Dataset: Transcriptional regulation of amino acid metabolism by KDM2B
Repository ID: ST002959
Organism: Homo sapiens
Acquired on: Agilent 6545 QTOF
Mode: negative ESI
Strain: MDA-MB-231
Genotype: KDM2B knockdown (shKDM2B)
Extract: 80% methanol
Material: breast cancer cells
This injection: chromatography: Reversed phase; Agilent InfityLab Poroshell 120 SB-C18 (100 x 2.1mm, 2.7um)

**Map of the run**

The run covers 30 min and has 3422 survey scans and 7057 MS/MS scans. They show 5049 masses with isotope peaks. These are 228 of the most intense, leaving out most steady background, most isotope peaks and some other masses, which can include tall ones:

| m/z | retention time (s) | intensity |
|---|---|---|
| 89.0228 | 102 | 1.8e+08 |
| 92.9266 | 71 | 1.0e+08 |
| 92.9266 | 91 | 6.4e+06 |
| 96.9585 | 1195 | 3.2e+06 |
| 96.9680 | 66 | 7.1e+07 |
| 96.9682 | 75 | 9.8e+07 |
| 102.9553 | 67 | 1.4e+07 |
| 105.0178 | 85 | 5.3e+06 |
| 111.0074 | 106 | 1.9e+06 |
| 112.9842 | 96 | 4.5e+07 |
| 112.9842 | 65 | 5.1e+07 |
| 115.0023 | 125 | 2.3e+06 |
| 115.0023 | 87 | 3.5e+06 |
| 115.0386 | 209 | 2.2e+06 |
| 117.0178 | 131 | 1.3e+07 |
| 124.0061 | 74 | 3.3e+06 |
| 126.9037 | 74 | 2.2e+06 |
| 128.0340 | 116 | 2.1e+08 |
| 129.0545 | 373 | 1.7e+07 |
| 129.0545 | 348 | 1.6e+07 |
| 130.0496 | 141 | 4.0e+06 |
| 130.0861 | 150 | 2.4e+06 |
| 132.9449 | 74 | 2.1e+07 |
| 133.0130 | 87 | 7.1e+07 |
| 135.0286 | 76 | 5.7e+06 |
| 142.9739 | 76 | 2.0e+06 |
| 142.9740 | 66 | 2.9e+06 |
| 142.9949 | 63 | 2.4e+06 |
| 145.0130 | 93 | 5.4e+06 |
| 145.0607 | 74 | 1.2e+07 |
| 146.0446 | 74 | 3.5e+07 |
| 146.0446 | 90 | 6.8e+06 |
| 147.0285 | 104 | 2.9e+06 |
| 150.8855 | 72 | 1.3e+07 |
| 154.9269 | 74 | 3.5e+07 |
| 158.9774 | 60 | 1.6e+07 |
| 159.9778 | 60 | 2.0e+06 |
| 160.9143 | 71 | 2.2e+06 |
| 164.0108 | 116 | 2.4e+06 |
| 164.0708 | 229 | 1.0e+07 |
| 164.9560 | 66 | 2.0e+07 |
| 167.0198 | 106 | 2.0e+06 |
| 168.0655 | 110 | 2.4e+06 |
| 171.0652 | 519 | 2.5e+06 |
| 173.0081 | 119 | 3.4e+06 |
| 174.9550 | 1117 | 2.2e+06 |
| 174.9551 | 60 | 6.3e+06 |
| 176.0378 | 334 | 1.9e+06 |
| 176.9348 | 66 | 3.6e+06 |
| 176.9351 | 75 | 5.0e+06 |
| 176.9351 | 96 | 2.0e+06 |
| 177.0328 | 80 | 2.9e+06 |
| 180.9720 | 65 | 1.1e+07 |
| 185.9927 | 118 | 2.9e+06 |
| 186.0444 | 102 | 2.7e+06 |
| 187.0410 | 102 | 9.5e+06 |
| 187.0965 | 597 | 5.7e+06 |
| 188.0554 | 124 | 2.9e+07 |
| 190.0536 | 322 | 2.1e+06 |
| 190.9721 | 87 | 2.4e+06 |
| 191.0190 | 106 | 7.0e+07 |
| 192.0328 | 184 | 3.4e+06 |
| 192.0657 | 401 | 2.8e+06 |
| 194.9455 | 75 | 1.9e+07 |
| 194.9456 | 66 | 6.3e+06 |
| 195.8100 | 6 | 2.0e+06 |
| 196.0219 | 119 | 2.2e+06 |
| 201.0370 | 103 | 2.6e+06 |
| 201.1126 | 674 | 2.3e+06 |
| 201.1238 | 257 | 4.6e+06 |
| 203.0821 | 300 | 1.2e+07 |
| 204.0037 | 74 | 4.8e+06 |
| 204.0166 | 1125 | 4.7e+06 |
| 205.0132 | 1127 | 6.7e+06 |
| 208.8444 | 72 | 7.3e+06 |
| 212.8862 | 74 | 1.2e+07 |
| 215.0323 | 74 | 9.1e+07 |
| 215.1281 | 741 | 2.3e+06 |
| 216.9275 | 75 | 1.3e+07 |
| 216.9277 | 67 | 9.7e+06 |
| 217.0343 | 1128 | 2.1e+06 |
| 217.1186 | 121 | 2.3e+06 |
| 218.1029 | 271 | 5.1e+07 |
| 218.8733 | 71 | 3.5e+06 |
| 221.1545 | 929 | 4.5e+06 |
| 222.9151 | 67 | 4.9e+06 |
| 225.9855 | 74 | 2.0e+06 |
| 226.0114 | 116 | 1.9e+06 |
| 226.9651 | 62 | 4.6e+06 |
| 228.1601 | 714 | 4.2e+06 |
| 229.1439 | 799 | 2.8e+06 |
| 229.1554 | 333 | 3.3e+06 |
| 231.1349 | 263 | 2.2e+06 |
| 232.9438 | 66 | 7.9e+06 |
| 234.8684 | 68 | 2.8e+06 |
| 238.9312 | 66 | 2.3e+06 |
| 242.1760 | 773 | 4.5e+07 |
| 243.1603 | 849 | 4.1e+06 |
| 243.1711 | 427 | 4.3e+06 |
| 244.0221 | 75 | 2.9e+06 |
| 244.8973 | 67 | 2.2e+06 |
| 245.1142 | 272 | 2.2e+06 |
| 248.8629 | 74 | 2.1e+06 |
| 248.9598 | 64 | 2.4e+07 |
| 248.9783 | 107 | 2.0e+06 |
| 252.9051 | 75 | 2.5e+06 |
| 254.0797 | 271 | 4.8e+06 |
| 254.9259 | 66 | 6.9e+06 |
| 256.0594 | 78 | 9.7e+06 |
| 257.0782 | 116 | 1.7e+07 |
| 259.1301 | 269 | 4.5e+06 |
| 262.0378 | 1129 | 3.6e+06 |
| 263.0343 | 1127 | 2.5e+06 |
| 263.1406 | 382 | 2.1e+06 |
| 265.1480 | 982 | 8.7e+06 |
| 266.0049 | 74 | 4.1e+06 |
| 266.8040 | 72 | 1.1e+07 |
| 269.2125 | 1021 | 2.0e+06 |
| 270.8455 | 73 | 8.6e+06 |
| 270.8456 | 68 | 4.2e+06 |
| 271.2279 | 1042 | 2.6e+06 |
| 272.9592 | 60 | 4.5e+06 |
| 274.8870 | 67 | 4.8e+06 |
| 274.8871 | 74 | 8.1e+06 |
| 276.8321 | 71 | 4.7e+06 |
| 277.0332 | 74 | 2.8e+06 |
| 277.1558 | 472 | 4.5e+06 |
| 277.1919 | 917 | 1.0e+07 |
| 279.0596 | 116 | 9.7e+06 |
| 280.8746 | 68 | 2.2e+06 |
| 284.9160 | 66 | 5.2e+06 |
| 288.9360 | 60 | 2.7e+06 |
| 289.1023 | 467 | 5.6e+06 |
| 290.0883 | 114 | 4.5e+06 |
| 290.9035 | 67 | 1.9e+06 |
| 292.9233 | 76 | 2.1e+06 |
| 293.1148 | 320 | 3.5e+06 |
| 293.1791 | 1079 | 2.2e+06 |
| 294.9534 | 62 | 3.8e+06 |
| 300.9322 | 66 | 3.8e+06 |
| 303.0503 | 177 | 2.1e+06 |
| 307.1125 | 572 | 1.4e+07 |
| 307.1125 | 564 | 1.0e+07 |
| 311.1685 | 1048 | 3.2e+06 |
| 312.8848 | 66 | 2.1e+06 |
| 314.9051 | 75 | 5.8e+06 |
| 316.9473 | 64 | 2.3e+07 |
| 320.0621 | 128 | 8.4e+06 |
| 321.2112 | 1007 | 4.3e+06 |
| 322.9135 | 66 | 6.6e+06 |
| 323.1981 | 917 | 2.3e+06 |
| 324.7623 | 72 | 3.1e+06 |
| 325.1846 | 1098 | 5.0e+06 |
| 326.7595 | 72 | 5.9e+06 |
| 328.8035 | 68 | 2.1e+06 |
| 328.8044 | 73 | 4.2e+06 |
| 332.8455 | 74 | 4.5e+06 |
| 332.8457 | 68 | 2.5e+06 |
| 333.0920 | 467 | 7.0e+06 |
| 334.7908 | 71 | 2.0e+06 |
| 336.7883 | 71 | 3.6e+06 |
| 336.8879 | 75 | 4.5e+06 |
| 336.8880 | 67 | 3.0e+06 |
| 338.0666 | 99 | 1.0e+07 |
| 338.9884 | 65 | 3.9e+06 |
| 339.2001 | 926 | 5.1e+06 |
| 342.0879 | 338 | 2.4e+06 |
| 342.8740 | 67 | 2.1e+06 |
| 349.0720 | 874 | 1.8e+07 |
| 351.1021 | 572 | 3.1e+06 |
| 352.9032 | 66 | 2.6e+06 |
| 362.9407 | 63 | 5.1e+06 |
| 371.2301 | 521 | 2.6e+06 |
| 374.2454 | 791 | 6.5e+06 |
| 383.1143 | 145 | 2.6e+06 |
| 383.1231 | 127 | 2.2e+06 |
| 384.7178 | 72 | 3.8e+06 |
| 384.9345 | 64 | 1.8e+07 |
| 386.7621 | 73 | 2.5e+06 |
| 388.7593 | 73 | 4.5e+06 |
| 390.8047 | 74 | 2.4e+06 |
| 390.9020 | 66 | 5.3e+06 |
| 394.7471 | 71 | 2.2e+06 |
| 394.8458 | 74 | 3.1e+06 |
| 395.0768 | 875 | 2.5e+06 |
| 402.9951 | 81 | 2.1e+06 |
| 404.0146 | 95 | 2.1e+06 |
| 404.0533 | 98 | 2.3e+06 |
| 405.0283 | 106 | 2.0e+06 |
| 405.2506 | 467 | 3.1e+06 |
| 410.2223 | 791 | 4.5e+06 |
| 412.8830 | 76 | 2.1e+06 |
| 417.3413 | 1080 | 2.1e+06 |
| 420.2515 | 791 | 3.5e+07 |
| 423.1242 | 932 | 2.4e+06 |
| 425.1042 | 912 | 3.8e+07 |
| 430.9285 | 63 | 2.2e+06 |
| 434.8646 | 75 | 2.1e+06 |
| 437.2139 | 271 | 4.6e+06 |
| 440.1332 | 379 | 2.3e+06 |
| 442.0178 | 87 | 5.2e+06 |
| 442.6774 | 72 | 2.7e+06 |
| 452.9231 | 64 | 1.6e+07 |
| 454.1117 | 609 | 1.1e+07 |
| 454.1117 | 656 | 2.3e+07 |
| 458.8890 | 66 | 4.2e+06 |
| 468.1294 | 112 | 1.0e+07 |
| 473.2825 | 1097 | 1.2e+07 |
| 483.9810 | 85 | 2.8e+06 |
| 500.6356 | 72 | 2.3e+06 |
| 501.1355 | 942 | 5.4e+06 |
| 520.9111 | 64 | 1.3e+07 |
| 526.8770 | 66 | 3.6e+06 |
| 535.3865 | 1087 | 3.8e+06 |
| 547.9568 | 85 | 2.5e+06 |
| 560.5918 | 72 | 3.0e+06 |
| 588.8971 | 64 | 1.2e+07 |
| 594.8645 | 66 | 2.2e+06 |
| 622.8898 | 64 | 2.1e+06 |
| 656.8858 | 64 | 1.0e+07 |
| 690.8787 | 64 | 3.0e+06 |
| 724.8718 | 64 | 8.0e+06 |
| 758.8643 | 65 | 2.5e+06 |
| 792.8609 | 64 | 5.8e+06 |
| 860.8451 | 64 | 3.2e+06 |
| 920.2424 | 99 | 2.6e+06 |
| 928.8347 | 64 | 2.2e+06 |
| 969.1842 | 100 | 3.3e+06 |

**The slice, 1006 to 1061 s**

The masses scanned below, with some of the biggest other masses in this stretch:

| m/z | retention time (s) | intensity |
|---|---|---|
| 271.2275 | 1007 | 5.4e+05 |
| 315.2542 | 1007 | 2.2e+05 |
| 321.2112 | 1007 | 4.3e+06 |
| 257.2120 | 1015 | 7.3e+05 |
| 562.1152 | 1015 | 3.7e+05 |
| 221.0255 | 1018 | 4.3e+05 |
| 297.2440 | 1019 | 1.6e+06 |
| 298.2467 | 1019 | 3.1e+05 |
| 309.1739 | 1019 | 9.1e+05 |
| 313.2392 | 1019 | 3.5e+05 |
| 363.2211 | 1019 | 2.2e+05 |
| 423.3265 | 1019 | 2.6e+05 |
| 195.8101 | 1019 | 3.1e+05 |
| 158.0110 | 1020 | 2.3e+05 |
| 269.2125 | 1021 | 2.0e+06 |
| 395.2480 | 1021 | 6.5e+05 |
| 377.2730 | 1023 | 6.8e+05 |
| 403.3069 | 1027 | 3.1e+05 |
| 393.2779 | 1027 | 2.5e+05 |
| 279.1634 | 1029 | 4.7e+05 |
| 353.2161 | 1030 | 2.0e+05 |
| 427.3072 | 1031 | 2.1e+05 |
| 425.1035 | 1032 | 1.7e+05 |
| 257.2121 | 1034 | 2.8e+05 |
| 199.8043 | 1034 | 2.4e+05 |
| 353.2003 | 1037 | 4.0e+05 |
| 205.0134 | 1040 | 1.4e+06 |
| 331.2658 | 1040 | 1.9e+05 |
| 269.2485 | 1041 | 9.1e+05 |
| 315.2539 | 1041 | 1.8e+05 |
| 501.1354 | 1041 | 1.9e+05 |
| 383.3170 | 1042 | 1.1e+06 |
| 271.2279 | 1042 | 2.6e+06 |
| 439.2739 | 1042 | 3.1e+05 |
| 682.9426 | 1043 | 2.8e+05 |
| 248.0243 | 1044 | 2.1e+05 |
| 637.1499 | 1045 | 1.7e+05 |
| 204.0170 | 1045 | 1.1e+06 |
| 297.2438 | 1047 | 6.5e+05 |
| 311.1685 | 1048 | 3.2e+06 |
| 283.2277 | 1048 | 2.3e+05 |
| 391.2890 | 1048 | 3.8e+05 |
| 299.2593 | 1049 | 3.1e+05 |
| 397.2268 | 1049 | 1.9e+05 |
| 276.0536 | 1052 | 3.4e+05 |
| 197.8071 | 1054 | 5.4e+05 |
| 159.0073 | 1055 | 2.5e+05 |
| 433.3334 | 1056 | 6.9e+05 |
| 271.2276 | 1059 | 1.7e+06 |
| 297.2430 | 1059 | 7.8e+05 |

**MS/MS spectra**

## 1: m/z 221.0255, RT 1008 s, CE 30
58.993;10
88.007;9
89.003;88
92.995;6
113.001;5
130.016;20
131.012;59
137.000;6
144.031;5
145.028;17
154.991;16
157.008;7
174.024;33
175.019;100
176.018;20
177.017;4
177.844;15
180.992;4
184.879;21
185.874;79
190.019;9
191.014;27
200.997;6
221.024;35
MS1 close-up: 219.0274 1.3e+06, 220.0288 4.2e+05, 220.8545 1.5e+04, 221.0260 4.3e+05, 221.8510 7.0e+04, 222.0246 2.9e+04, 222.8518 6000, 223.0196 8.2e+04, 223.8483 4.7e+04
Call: Losses from the precursor: CH2O to 191.014, CH2O2 to 175.019. No confident formula. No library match.

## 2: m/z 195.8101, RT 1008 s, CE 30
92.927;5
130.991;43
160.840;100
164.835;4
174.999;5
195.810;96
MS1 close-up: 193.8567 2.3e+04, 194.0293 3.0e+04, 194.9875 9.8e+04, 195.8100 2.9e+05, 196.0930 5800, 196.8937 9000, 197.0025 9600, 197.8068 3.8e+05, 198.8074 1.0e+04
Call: Likely inorganic or metal-containing ion. A better scan would help confirm this.

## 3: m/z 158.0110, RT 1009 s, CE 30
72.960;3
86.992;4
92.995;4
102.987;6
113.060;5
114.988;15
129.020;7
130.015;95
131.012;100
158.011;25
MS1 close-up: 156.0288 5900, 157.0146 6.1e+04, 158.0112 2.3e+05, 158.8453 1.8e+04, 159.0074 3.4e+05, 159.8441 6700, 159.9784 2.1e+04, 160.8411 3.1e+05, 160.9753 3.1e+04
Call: Losses from the precursor: CO to 130.015. No confident formula. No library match.

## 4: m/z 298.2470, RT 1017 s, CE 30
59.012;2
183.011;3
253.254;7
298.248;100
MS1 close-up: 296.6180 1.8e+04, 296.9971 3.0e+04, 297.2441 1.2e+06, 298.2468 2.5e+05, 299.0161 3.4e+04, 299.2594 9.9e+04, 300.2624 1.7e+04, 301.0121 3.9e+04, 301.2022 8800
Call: Ion formula probably C18H33O3-. The selected precursor is its M+1 isotope peak.

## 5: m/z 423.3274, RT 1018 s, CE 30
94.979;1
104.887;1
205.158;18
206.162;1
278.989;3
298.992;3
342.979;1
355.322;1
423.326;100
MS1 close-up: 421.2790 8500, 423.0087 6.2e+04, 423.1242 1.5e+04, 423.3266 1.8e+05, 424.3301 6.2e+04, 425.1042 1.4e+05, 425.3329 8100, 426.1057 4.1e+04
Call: Formula candidates: C29H43O2-, score 0.20. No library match.

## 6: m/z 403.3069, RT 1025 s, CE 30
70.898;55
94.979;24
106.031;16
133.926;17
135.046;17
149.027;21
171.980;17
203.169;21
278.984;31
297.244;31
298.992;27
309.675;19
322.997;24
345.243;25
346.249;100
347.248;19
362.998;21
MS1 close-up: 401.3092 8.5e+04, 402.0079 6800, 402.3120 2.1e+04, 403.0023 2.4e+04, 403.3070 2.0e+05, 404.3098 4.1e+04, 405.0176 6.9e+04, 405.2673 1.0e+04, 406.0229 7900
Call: Ion formula probably C22H43O6-. A better scan would help confirm this. Some main peaks are unassigned, so the spectrum may be mixed.

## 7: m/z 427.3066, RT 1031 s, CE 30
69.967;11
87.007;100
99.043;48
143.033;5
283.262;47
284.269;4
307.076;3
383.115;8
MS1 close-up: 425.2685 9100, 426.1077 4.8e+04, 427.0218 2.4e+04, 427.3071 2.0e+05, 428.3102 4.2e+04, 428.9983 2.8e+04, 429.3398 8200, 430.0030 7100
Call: The ion is C24H43O6-.
Possible structures for C24H44O6 [M-H]- (probability):
Stearolac, CCCCCCCCCCCCCCCCCC(=O)OC(C)C(=O)OC(C)C(=O)O 32%
4-hydroxy-2-methyl-2-octadecanoyloxy-3-oxopentanoic acid, CCCCCCCCCCCCCCCCCC(=O)OC(C)(C(=O)O)C(=O)C(C)O 6%
CC(C)CCCCCCCCCCCCCCC(=O)OC(=O)C(C)(O)C(=O)C(C)O 3%
none of these 59%
Peaks:
283.262 C18H35O2-
143.033 C6H7O4-
99.043 C5H7O2-
87.007 C3H3O3-

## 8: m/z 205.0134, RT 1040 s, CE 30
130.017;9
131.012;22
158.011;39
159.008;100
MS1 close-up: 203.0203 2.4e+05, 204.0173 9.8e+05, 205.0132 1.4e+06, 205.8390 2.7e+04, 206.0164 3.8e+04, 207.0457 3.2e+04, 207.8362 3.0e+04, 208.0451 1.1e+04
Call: Ion formula probably C10H5O5-. Another ion of the same compound would help confirm this.

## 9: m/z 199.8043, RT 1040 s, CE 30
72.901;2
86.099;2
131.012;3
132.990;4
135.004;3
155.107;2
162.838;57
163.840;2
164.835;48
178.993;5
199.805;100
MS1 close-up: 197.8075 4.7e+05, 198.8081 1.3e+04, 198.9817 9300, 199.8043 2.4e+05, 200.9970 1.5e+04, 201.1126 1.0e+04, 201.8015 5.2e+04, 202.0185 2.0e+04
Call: Likely inorganic or metal-containing ion. A better scan would help confirm this.

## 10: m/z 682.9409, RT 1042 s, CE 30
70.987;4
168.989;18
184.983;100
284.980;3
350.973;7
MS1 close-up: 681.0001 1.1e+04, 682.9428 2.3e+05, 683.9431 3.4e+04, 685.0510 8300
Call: Likely inorganic or metal-containing ion.

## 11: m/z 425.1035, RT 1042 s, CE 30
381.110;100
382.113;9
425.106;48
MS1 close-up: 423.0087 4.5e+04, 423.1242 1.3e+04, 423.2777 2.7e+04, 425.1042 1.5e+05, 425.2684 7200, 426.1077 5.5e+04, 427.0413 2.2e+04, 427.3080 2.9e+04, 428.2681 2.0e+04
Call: Losses from the precursor: CO2 to 381.110. Formula candidates: C26H17O6-, score 0.65; C23H18FO7-, score 0.11. Top candidate: [M-H]- of C26H18O6. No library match.

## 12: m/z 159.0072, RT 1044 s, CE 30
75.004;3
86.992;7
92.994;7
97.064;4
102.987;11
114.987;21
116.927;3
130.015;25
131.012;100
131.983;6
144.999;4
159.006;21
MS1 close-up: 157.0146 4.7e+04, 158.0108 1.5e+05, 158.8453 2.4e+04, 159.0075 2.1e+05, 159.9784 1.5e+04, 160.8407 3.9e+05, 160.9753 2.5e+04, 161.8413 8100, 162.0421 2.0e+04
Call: C9H3O3-; most likely C9H4O3 as [M-H]-. No structure assigned.

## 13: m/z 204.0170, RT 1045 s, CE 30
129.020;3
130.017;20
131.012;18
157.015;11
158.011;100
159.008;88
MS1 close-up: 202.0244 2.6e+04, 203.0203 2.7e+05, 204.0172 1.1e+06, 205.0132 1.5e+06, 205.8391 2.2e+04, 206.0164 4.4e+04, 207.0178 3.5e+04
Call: Losses from the precursor: CH2O2 to 158.011, C2H2O3 to 130.017. No confident formula. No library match.

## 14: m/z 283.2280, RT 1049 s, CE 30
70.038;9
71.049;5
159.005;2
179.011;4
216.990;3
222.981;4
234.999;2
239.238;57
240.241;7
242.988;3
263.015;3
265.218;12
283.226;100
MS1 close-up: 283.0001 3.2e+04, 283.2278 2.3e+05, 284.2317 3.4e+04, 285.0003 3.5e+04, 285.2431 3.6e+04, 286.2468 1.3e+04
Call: C17H31O3-; most likely C17H32O3 as [M-H]-. No structure assigned.

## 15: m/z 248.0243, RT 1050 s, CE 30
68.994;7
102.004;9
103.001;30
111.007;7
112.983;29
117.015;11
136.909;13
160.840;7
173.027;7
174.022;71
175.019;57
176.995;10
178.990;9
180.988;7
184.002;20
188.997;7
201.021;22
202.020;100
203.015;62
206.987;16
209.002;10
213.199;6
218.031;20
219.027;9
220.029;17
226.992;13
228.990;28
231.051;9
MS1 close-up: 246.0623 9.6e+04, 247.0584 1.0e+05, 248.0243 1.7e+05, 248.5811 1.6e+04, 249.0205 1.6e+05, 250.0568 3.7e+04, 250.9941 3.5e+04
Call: Losses from the precursor: C2H2O3 to 174.022. No confident formula. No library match.

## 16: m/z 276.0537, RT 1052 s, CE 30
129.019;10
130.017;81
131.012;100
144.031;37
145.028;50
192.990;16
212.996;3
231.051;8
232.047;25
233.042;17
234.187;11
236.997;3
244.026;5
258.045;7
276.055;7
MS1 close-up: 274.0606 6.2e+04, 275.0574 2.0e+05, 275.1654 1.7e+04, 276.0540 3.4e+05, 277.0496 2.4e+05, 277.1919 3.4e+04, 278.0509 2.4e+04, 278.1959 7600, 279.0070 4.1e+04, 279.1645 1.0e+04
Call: Formula candidates: C13H11ClN3O2-, score 0.24. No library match.

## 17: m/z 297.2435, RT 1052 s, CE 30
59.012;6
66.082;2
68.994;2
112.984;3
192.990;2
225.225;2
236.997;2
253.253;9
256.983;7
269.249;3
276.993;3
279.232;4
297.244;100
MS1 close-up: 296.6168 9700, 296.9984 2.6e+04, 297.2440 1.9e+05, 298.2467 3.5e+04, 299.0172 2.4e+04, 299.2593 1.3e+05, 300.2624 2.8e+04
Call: Losses from the precursor: H2O to 279.232, CO2 to 253.253. No confident formula. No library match.

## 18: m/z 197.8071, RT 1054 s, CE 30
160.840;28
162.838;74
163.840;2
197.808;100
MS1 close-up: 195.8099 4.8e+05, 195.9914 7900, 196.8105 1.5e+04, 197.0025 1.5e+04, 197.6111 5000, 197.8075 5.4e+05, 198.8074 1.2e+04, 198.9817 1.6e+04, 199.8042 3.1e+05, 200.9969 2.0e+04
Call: Likely inorganic or metal-containing ion. A better scan would help confirm this.

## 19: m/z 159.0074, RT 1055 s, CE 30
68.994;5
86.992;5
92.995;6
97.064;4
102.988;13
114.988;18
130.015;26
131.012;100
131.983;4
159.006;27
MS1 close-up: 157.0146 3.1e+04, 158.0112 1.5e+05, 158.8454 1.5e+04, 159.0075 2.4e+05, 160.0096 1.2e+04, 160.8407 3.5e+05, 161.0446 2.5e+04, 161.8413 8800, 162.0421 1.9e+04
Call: C9H3O3-; most likely C9H4O3 as [M-H]-. No structure assigned.

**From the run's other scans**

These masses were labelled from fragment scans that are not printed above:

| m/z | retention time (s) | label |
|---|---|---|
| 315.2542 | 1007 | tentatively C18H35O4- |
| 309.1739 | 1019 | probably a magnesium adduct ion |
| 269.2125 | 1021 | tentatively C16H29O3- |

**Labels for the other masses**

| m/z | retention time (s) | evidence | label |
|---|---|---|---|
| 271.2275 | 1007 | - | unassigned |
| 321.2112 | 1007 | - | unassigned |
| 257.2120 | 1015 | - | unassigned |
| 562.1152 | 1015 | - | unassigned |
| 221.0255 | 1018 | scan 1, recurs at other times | unassigned (perhaps background, or a peak's tail) |
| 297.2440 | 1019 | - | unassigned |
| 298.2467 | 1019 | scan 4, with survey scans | probably an isotope peak of 297.2440 |
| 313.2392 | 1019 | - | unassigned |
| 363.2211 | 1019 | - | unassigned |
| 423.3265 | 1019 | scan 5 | unassigned |
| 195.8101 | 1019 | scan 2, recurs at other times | probably an inorganic or metal-containing ion (perhaps background, or a peak's tail) |
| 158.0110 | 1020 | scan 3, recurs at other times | unassigned (perhaps background, or a peak's tail) |
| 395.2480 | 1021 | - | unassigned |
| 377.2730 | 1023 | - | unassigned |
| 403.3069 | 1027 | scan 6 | tentatively C22H43O6- (the spectrum may be mixed) |
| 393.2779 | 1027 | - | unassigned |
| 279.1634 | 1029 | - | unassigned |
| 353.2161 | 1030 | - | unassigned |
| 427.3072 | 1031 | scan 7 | C24H43O6- |
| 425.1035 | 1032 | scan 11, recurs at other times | unassigned (perhaps background, or a peak's tail) |
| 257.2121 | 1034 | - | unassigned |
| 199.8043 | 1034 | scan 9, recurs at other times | probably an inorganic or metal-containing ion (perhaps background, or a peak's tail) |
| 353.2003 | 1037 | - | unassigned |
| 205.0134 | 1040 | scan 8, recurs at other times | tentatively C10H5O5- (perhaps background, or a peak's tail) |
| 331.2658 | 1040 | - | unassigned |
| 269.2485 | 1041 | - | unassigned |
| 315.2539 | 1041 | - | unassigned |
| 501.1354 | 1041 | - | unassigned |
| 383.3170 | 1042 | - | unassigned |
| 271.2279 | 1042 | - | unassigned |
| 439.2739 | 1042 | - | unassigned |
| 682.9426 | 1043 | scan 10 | probably an inorganic or metal-containing ion |
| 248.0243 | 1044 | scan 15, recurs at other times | unassigned (perhaps background, or a peak's tail) |
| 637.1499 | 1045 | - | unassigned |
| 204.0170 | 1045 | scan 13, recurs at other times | unassigned (perhaps background, or a peak's tail) |
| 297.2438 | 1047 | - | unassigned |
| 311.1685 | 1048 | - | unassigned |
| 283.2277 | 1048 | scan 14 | probably C17H32O3 [M-H]- |
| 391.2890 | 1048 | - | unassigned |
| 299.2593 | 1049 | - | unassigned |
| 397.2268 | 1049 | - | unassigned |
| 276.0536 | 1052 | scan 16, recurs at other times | unassigned (perhaps background, or a peak's tail) |
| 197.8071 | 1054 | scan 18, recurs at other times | probably an inorganic or metal-containing ion (perhaps background, or a peak's tail) |
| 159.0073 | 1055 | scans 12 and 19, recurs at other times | probably C9H4O3 [M-H]- (perhaps background, or a peak's tail) |
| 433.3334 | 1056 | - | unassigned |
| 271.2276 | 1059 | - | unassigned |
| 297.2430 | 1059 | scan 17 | unassigned |